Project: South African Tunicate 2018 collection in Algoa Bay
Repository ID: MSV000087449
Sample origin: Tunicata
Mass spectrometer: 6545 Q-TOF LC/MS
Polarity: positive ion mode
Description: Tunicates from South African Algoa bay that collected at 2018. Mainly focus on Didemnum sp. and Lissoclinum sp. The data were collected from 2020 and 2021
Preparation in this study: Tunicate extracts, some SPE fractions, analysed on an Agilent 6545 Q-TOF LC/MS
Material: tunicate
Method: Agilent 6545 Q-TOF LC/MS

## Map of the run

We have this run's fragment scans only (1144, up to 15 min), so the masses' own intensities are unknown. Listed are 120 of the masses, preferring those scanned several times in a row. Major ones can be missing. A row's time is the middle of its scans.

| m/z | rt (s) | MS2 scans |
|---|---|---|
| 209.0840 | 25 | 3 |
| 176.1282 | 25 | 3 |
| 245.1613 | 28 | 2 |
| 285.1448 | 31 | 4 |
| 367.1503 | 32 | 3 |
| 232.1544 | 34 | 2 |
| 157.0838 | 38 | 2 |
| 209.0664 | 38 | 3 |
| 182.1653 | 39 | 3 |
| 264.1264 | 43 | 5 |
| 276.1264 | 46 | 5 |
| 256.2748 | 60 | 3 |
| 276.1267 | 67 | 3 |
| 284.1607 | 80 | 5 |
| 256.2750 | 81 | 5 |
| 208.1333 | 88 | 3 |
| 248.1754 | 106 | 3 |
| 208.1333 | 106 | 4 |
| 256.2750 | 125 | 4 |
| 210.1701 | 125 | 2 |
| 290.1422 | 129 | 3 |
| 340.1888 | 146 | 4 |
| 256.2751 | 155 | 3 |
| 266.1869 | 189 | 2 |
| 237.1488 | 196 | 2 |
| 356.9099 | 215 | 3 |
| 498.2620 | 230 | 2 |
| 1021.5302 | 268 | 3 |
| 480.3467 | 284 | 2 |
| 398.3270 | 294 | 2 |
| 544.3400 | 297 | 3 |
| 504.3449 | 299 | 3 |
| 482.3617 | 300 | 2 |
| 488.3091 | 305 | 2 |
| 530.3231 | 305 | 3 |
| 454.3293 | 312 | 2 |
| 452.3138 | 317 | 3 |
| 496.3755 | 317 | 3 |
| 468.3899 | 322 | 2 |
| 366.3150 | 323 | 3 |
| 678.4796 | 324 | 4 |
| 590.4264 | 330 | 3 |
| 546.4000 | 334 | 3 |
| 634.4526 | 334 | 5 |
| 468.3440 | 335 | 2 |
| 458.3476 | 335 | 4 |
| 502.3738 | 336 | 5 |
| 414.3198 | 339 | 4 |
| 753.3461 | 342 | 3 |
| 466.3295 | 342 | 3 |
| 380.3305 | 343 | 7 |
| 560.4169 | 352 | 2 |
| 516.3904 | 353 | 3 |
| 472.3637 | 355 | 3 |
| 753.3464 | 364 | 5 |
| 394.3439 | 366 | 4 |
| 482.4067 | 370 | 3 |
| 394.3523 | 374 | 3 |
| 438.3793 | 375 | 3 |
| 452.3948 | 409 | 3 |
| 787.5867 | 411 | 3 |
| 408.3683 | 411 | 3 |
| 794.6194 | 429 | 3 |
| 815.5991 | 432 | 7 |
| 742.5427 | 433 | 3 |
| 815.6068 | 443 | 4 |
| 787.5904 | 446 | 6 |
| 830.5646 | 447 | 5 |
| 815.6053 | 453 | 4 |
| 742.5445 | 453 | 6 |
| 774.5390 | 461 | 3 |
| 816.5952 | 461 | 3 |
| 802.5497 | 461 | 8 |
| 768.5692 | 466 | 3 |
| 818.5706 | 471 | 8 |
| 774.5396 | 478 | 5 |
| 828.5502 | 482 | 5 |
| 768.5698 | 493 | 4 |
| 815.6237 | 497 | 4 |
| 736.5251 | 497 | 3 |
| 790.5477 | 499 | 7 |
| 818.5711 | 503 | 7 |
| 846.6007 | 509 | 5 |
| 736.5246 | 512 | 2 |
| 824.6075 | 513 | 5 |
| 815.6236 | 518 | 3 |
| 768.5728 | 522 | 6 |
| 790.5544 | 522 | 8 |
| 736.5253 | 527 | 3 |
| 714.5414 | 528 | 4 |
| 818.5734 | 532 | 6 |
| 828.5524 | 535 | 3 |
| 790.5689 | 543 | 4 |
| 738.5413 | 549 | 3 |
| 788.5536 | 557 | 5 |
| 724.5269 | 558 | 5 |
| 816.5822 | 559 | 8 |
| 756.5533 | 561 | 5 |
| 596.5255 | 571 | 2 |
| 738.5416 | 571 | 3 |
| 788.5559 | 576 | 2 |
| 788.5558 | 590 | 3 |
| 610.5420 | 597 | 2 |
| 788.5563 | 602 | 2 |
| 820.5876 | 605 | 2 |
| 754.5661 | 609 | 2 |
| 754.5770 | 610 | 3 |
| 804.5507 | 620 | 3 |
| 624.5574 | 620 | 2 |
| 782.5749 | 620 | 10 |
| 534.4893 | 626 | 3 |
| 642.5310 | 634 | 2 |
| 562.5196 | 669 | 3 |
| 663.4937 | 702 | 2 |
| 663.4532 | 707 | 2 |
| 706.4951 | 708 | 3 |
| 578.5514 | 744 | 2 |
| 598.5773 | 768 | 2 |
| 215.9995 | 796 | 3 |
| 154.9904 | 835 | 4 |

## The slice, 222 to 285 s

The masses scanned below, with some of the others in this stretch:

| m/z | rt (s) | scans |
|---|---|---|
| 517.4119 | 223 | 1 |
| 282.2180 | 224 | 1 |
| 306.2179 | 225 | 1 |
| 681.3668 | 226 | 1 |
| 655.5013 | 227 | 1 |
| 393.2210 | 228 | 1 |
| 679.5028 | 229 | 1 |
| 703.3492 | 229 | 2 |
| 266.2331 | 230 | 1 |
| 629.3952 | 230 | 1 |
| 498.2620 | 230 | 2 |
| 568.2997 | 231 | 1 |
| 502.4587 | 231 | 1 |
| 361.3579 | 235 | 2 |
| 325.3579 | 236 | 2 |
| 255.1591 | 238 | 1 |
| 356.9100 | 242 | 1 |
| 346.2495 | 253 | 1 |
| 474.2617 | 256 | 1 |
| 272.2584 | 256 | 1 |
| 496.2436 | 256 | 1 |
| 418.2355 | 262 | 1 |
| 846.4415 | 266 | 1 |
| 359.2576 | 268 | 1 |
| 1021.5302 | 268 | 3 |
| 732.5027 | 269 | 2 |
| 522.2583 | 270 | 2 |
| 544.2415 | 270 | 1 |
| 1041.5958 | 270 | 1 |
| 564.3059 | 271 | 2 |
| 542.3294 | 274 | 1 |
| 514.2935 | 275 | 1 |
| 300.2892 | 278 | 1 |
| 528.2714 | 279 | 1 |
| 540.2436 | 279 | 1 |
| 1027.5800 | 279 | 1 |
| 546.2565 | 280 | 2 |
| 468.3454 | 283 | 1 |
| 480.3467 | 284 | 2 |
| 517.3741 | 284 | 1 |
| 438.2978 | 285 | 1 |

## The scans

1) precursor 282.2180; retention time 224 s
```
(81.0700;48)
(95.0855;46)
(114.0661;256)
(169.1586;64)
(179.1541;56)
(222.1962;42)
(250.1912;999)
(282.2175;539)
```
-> C15H28N3O2+; most likely C15H27N3O2 as [M+H]+. No structure assigned. Confidence 0.80. Class: Carboxylic acids and derivatives.
Fragment ions: 282.2175 C15H28N3O2+ (precursor); 250.1912 C14H24N3O+; 222.1962 C13H24N3+; 179.1541 C11H19N2+; 169.1586 C11H21O+; 114.0661 C4H8N3O+; 95.0855 C7H11+; 81.0700 C6H9+

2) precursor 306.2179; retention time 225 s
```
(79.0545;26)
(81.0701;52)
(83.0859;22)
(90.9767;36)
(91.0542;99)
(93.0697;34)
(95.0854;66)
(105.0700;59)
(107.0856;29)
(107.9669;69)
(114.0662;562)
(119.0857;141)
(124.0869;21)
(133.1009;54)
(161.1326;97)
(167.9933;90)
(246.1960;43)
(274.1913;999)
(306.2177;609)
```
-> Precursor loses CH4O to 274.1913. By mass alone: 161.1326 C12H17+, 133.1009 C10H13+, 119.0857 C9H11+, 105.0700 C8H9+, 95.0854 C7H11+, 91.0542 C7H7+, 81.0701 C6H9+. Candidate ion formulas, none certain: C17H28N3O2+, score 0.20.

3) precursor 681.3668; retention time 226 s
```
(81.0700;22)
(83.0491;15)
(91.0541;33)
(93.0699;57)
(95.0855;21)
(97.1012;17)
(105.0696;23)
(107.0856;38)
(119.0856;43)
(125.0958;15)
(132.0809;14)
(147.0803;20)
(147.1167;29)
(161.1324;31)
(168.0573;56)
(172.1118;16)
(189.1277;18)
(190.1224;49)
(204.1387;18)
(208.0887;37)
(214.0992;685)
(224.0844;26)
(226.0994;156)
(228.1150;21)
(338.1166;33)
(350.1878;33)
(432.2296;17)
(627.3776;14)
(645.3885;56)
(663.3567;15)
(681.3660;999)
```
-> By mass alone: 119.0856 C9H11+, 107.0856 C8H11+, 93.0699 C7H9+.

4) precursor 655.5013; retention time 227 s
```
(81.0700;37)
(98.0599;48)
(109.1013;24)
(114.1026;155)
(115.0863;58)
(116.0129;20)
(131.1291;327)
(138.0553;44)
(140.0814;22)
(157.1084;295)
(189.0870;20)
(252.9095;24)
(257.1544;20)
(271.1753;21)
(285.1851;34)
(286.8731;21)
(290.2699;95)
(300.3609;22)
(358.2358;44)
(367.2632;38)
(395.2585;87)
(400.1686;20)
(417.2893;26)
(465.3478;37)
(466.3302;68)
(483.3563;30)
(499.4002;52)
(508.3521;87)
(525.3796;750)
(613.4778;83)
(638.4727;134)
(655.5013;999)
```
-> Precursor loses NH3 to 638.4727. By mass alone: 138.0553 C7H8NO2+, 131.1291 C5H15N4+, 115.0863 C5H11N2O+.

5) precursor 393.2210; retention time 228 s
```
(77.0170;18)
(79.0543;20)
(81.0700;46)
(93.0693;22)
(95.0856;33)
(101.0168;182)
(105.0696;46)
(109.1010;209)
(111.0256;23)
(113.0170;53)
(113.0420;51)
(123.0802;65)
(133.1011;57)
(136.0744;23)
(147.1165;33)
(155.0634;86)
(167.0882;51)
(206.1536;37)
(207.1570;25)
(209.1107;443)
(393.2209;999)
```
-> C21H33N2O3S+; most likely C21H32N2O3S as [M+H]+. No structure assigned. Confidence 0.75.
Fragment ions: 393.2209 C21H33N2O3S+ (precursor); 209.1107 C11H17N2S+; 206.1536 C13H20NO+; 167.0882 C10H15S+; 155.0634 C7H11N2S+; 147.1165 C11H15+; 133.1011 C10H13+; 123.0802 C8H11O+; 113.0420 C6H9S+; 113.0170 C4H5N2S+; 111.0256 C6H7S+; 109.1010 C8H13+; 105.0696 C8H9+; 101.0168 C3H5N2S+; 95.0856 C7H11+; 93.0693 C7H9+; 81.0700 C6H9+; 79.0543 C6H7+

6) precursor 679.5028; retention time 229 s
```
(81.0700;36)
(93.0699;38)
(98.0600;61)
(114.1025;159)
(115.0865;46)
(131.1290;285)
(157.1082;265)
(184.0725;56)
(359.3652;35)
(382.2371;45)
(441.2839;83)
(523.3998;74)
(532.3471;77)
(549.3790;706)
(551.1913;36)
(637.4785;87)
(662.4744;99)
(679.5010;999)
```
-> Precursor loses NH3 to 662.4744. By mass alone: 131.1290 C5H15N4+, 115.0865 C5H11N2O+, 93.0699 C7H9+, 81.0700 C6H9+. Candidate ion formulas, none certain: C37H67N4O7+, score 0.25.

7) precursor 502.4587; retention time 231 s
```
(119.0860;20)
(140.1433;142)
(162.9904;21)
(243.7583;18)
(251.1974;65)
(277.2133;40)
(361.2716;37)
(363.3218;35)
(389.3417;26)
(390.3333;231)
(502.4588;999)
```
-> By mass alone: 140.1433 C9H18N+, 119.0860 C9H11+.

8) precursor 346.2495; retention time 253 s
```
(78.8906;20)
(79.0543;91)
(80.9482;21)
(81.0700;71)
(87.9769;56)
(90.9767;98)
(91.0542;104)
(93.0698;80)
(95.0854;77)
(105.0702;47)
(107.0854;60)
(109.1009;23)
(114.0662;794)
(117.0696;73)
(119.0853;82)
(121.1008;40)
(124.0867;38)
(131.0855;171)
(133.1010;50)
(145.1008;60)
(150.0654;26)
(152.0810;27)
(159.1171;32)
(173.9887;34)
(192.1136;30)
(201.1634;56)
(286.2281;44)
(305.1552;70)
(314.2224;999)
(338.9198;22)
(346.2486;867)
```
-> Precursor loses CH4O to 314.2224. By mass alone: 145.1008 C11H13+, 131.0855 C10H11+, 119.0853 C9H11+, 117.0696 C9H9+, 107.0854 C8H11+, 95.0854 C7H11+, 93.0698 C7H9+, 91.0542 C7H7+, 81.0700 C6H9+, 79.0543 C6H7+. Candidate ion formulas, none certain: C20H32N3O2+, score 0.24.

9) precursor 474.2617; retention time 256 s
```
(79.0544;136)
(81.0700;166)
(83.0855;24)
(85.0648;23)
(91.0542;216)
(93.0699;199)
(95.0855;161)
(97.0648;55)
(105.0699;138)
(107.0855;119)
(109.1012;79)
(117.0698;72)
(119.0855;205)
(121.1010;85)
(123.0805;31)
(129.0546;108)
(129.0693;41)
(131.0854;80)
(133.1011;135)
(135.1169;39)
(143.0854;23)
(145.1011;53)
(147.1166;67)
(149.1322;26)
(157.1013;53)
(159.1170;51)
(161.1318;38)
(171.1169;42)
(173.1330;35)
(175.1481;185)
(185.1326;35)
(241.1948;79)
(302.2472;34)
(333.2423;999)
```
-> lysophosphatidylethanolamine; LPE 18:4; C23H40NO7P; [M+H]+.
Fragment ions: 333.2423 C21H33O3+; 241.1948 C18H25+; 175.1481 C13H19+; 171.1169 C13H15+; 159.1170 C12H15+; 157.1013 C12H13+; 147.1166 C11H15+; 145.1011 C11H13+; 133.1011 C10H13+; 131.0854 C10H11+; 129.0693 C10H9+; 129.0546 C6H9O3+; 121.1010 C9H13+; 119.0855 C9H11+; 117.0698 C9H9+; 109.1012 C8H13+; 107.0855 C8H11+; 105.0699 C8H9+; 97.0648 C6H9O+; 95.0855 C7H11+; 93.0699 C7H9+; 91.0542 C7H7+; 81.0700 C6H9+; 79.0544 C6H7+

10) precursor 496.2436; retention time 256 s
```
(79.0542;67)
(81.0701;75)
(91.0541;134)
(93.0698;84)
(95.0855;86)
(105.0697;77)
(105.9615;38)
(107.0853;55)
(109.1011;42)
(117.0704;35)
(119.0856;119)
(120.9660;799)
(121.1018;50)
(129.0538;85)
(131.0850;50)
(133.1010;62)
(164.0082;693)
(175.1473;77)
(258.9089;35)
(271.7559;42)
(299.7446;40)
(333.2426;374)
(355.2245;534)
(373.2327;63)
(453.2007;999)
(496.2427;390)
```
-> Appears at about the same time as scan 9, and together they fit one molecule, C23H40NO7P, as [M+H]+ there and [M+Na]+ here. Tentatively the lipid LPE 18:4 (C23H40NO7P, [M+Na]+). Confidence 0.57.
Fragment ions: 496.2427 C23H40NNaO7P+ (precursor); 453.2007 C21H35NaO7P+; 333.2426 C21H33O3+; 175.1473 C13H19+; 164.0082 C2H8NNaO4P+; 133.1010 C10H13+; 131.0850 C10H11+; 129.0538 C6H9O3+; 121.1018 C9H13+; 119.0856 C9H11+; 109.1011 C8H13+; 107.0853 C8H11+; 105.0697 C8H9+; 95.0855 C7H11+; 93.0698 C7H9+; 91.0541 C7H7+; 81.0701 C6H9+; 79.0542 C6H7+

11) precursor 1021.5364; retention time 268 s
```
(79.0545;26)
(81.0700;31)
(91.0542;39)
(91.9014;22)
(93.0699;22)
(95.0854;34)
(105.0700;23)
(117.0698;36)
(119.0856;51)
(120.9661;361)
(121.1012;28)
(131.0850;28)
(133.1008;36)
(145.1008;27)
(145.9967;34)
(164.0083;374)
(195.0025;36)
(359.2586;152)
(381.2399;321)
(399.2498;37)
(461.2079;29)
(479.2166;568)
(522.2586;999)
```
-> Ion formula probably C50H84N2NaO14P2+. Another ion of the same compound would help confirm this. Confidence 0.81.
Fragment ions: 164.0083 C2H8NNaO4P+; 119.0856 C9H11+

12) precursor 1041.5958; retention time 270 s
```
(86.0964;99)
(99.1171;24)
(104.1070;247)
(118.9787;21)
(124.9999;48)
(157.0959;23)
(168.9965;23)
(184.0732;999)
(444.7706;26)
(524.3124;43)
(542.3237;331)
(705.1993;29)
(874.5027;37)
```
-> By mass alone: 104.1070 C5H14NO+, 86.0964 C5H12N+.

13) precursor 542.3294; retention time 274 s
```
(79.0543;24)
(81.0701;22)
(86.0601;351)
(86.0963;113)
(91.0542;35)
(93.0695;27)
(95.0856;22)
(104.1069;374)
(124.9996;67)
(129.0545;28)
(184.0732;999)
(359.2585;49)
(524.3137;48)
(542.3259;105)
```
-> By mass alone: 104.1069 C5H14NO+, 86.0963 C5H12N+, 86.0601 C4H8NO+.

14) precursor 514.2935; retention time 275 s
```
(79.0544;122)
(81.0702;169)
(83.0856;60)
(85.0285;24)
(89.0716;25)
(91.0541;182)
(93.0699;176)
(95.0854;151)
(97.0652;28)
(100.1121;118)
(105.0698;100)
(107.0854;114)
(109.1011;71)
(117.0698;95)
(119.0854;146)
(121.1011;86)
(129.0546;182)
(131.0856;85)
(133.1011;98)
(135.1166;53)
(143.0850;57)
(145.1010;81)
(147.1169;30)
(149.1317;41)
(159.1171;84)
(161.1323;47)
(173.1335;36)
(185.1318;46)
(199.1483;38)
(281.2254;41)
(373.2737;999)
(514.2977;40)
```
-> Lipid: LPE 21:5 (C26H44NO7P, [M+H]+). Double-bond position and branching are not determined.
Fragment ions: 514.2977 C26H45NO7P+ (precursor); 373.2737 C24H37O3+; 185.1318 C14H17+; 161.1323 C12H17+; 159.1171 C12H15+; 149.1317 C11H17+; 145.1010 C11H13+; 143.0850 C11H11+; 135.1166 C10H15+; 133.1011 C10H13+; 131.0856 C10H11+; 129.0546 C6H9O3+; 121.1011 C9H13+; 119.0854 C9H11+; 117.0698 C9H9+; 109.1011 C8H13+; 107.0854 C8H11+; 105.0698 C8H9+; 100.1121 C6H14N+; 95.0854 C7H11+; 93.0699 C7H9+; 91.0541 C7H7+; 83.0856 C6H11+; 81.0702 C6H9+; 79.0544 C6H7+

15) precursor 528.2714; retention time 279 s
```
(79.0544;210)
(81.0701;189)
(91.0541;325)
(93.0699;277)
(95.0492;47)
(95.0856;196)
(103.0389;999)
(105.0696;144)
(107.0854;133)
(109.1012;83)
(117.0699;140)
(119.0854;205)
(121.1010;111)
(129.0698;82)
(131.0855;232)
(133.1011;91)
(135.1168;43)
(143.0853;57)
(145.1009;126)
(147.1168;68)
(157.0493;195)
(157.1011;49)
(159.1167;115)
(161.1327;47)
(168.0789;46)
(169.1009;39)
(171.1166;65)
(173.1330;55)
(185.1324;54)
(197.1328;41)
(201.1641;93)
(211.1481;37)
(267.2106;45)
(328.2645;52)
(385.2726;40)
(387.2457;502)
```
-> Ion formula C26H43NO8P+; adduct and structure open. Confidence 0.92.
Fragment ions: 328.2645 C22H34NO+; 267.2106 C20H27+; 201.1641 C15H21+; 197.1328 C15H17+; 185.1324 C14H17+; 173.1330 C13H17+; 171.1166 C13H15+; 168.0789 C5H15NO3P+; 161.1327 C12H17+; 159.1167 C12H15+; 157.1011 C12H13+; 157.0493 C7H9O4+; 147.1168 C11H15+; 145.1009 C11H13+; 143.0853 C11H11+; 135.1168 C10H15+; 133.1011 C10H13+; 131.0855 C10H11+; 129.0698 C10H9+; 121.1010 C9H13+; 119.0854 C9H11+; 117.0699 C9H9+; 109.1012 C8H13+; 107.0854 C8H11+; 105.0696 C8H9+; 103.0389 C4H7O3+; 95.0856 C7H11+; 95.0492 C6H7O+; 93.0699 C7H9+; 91.0541 C7H7+; 81.0701 C6H9+; 79.0544 C6H7+

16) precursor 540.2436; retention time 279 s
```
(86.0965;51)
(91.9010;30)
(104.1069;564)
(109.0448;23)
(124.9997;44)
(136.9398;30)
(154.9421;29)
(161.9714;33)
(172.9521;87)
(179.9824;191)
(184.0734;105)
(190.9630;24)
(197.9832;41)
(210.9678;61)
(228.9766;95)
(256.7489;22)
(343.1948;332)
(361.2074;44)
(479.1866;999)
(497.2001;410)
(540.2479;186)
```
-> By mass alone: 104.1069 C5H14NO+, 86.0965 C5H12N+.

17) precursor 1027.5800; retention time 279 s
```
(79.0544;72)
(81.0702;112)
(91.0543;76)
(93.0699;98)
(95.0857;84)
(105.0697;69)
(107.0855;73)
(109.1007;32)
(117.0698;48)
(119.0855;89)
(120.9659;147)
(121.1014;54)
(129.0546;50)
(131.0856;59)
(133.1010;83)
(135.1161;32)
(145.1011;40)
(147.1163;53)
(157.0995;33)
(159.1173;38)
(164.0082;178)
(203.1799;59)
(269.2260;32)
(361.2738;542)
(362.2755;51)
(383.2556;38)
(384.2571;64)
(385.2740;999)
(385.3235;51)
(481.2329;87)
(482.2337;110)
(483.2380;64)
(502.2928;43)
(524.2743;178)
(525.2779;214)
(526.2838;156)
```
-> Tentatively the lipid LPE 21:5 (C26H44NO7P, [2M+H]+). Another ion of the same compound would help confirm this. Confidence 0.74.
Fragment ions: 361.2738 C23H37O3+; 203.1799 C15H23+; 147.1163 C11H15+; 145.1011 C11H13+; 133.1010 C10H13+; 131.0856 C10H11+; 129.0546 C6H9O3+; 121.1014 C9H13+; 119.0855 C9H11+; 117.0698 C9H9+; 107.0855 C8H11+; 105.0697 C8H9+; 95.0857 C7H11+; 93.0699 C7H9+; 91.0543 C7H7+; 81.0702 C6H9+; 79.0544 C6H7+

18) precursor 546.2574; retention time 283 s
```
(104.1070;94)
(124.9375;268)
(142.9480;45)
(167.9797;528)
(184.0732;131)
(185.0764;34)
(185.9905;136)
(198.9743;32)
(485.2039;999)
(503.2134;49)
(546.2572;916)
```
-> By mass alone: 104.1070 C5H14NO+. Candidate ion formulas, none certain: C26H46NO5P2S+, score 0.11.

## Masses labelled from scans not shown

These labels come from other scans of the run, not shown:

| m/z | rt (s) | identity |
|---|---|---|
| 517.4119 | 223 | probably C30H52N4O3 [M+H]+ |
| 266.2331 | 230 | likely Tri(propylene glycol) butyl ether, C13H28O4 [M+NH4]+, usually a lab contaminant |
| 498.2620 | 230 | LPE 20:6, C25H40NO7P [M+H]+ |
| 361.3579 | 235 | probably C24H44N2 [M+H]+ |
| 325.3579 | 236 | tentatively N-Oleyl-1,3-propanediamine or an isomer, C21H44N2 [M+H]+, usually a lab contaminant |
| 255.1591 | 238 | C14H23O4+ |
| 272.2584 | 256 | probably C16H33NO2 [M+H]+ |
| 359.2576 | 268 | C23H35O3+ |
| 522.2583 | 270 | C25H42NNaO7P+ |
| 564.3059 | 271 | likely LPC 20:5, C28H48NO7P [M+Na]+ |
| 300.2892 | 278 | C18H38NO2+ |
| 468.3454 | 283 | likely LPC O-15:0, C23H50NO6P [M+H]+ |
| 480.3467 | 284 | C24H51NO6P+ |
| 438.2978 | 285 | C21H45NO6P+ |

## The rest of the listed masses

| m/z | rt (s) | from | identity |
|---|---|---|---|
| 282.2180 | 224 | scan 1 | probably C15H27N3O2 [M+H]+ |
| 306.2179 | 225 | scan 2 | unknown |
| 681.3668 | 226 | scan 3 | unknown |
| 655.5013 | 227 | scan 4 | unknown |
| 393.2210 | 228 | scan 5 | probably C21H32N2O3S [M+H]+ |
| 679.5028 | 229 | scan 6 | unknown |
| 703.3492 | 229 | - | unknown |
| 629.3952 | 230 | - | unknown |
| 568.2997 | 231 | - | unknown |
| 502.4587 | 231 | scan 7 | unknown |
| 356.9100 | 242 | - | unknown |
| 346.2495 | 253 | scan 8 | unknown |
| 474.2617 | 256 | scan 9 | LPE 18:4, C23H40NO7P [M+H]+ |
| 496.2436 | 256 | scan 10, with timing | probably [M+Na]+ of the molecule that gives 474.2617 (LPE 18:4) |
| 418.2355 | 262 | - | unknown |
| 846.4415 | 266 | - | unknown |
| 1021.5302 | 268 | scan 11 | tentatively C50H84N2NaO14P2+ |
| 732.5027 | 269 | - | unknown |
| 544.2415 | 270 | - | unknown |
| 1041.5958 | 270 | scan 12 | unknown |
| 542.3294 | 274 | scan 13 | unknown |
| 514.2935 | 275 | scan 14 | LPE 21:5, C26H44NO7P [M+H]+ |
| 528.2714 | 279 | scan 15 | C26H43NO8P+ |
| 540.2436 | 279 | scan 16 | unknown |
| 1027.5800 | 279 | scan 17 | tentatively LPE 21:5, C26H44NO7P [2M+H]+ |
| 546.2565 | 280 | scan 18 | unknown |
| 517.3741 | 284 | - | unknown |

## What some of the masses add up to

- At 256 s, 2 masses probably come from one molecule, LPE 18:4 (C23H40NO7P): 474.2617 [M+H]+ and 496.2436 [M+Na]+.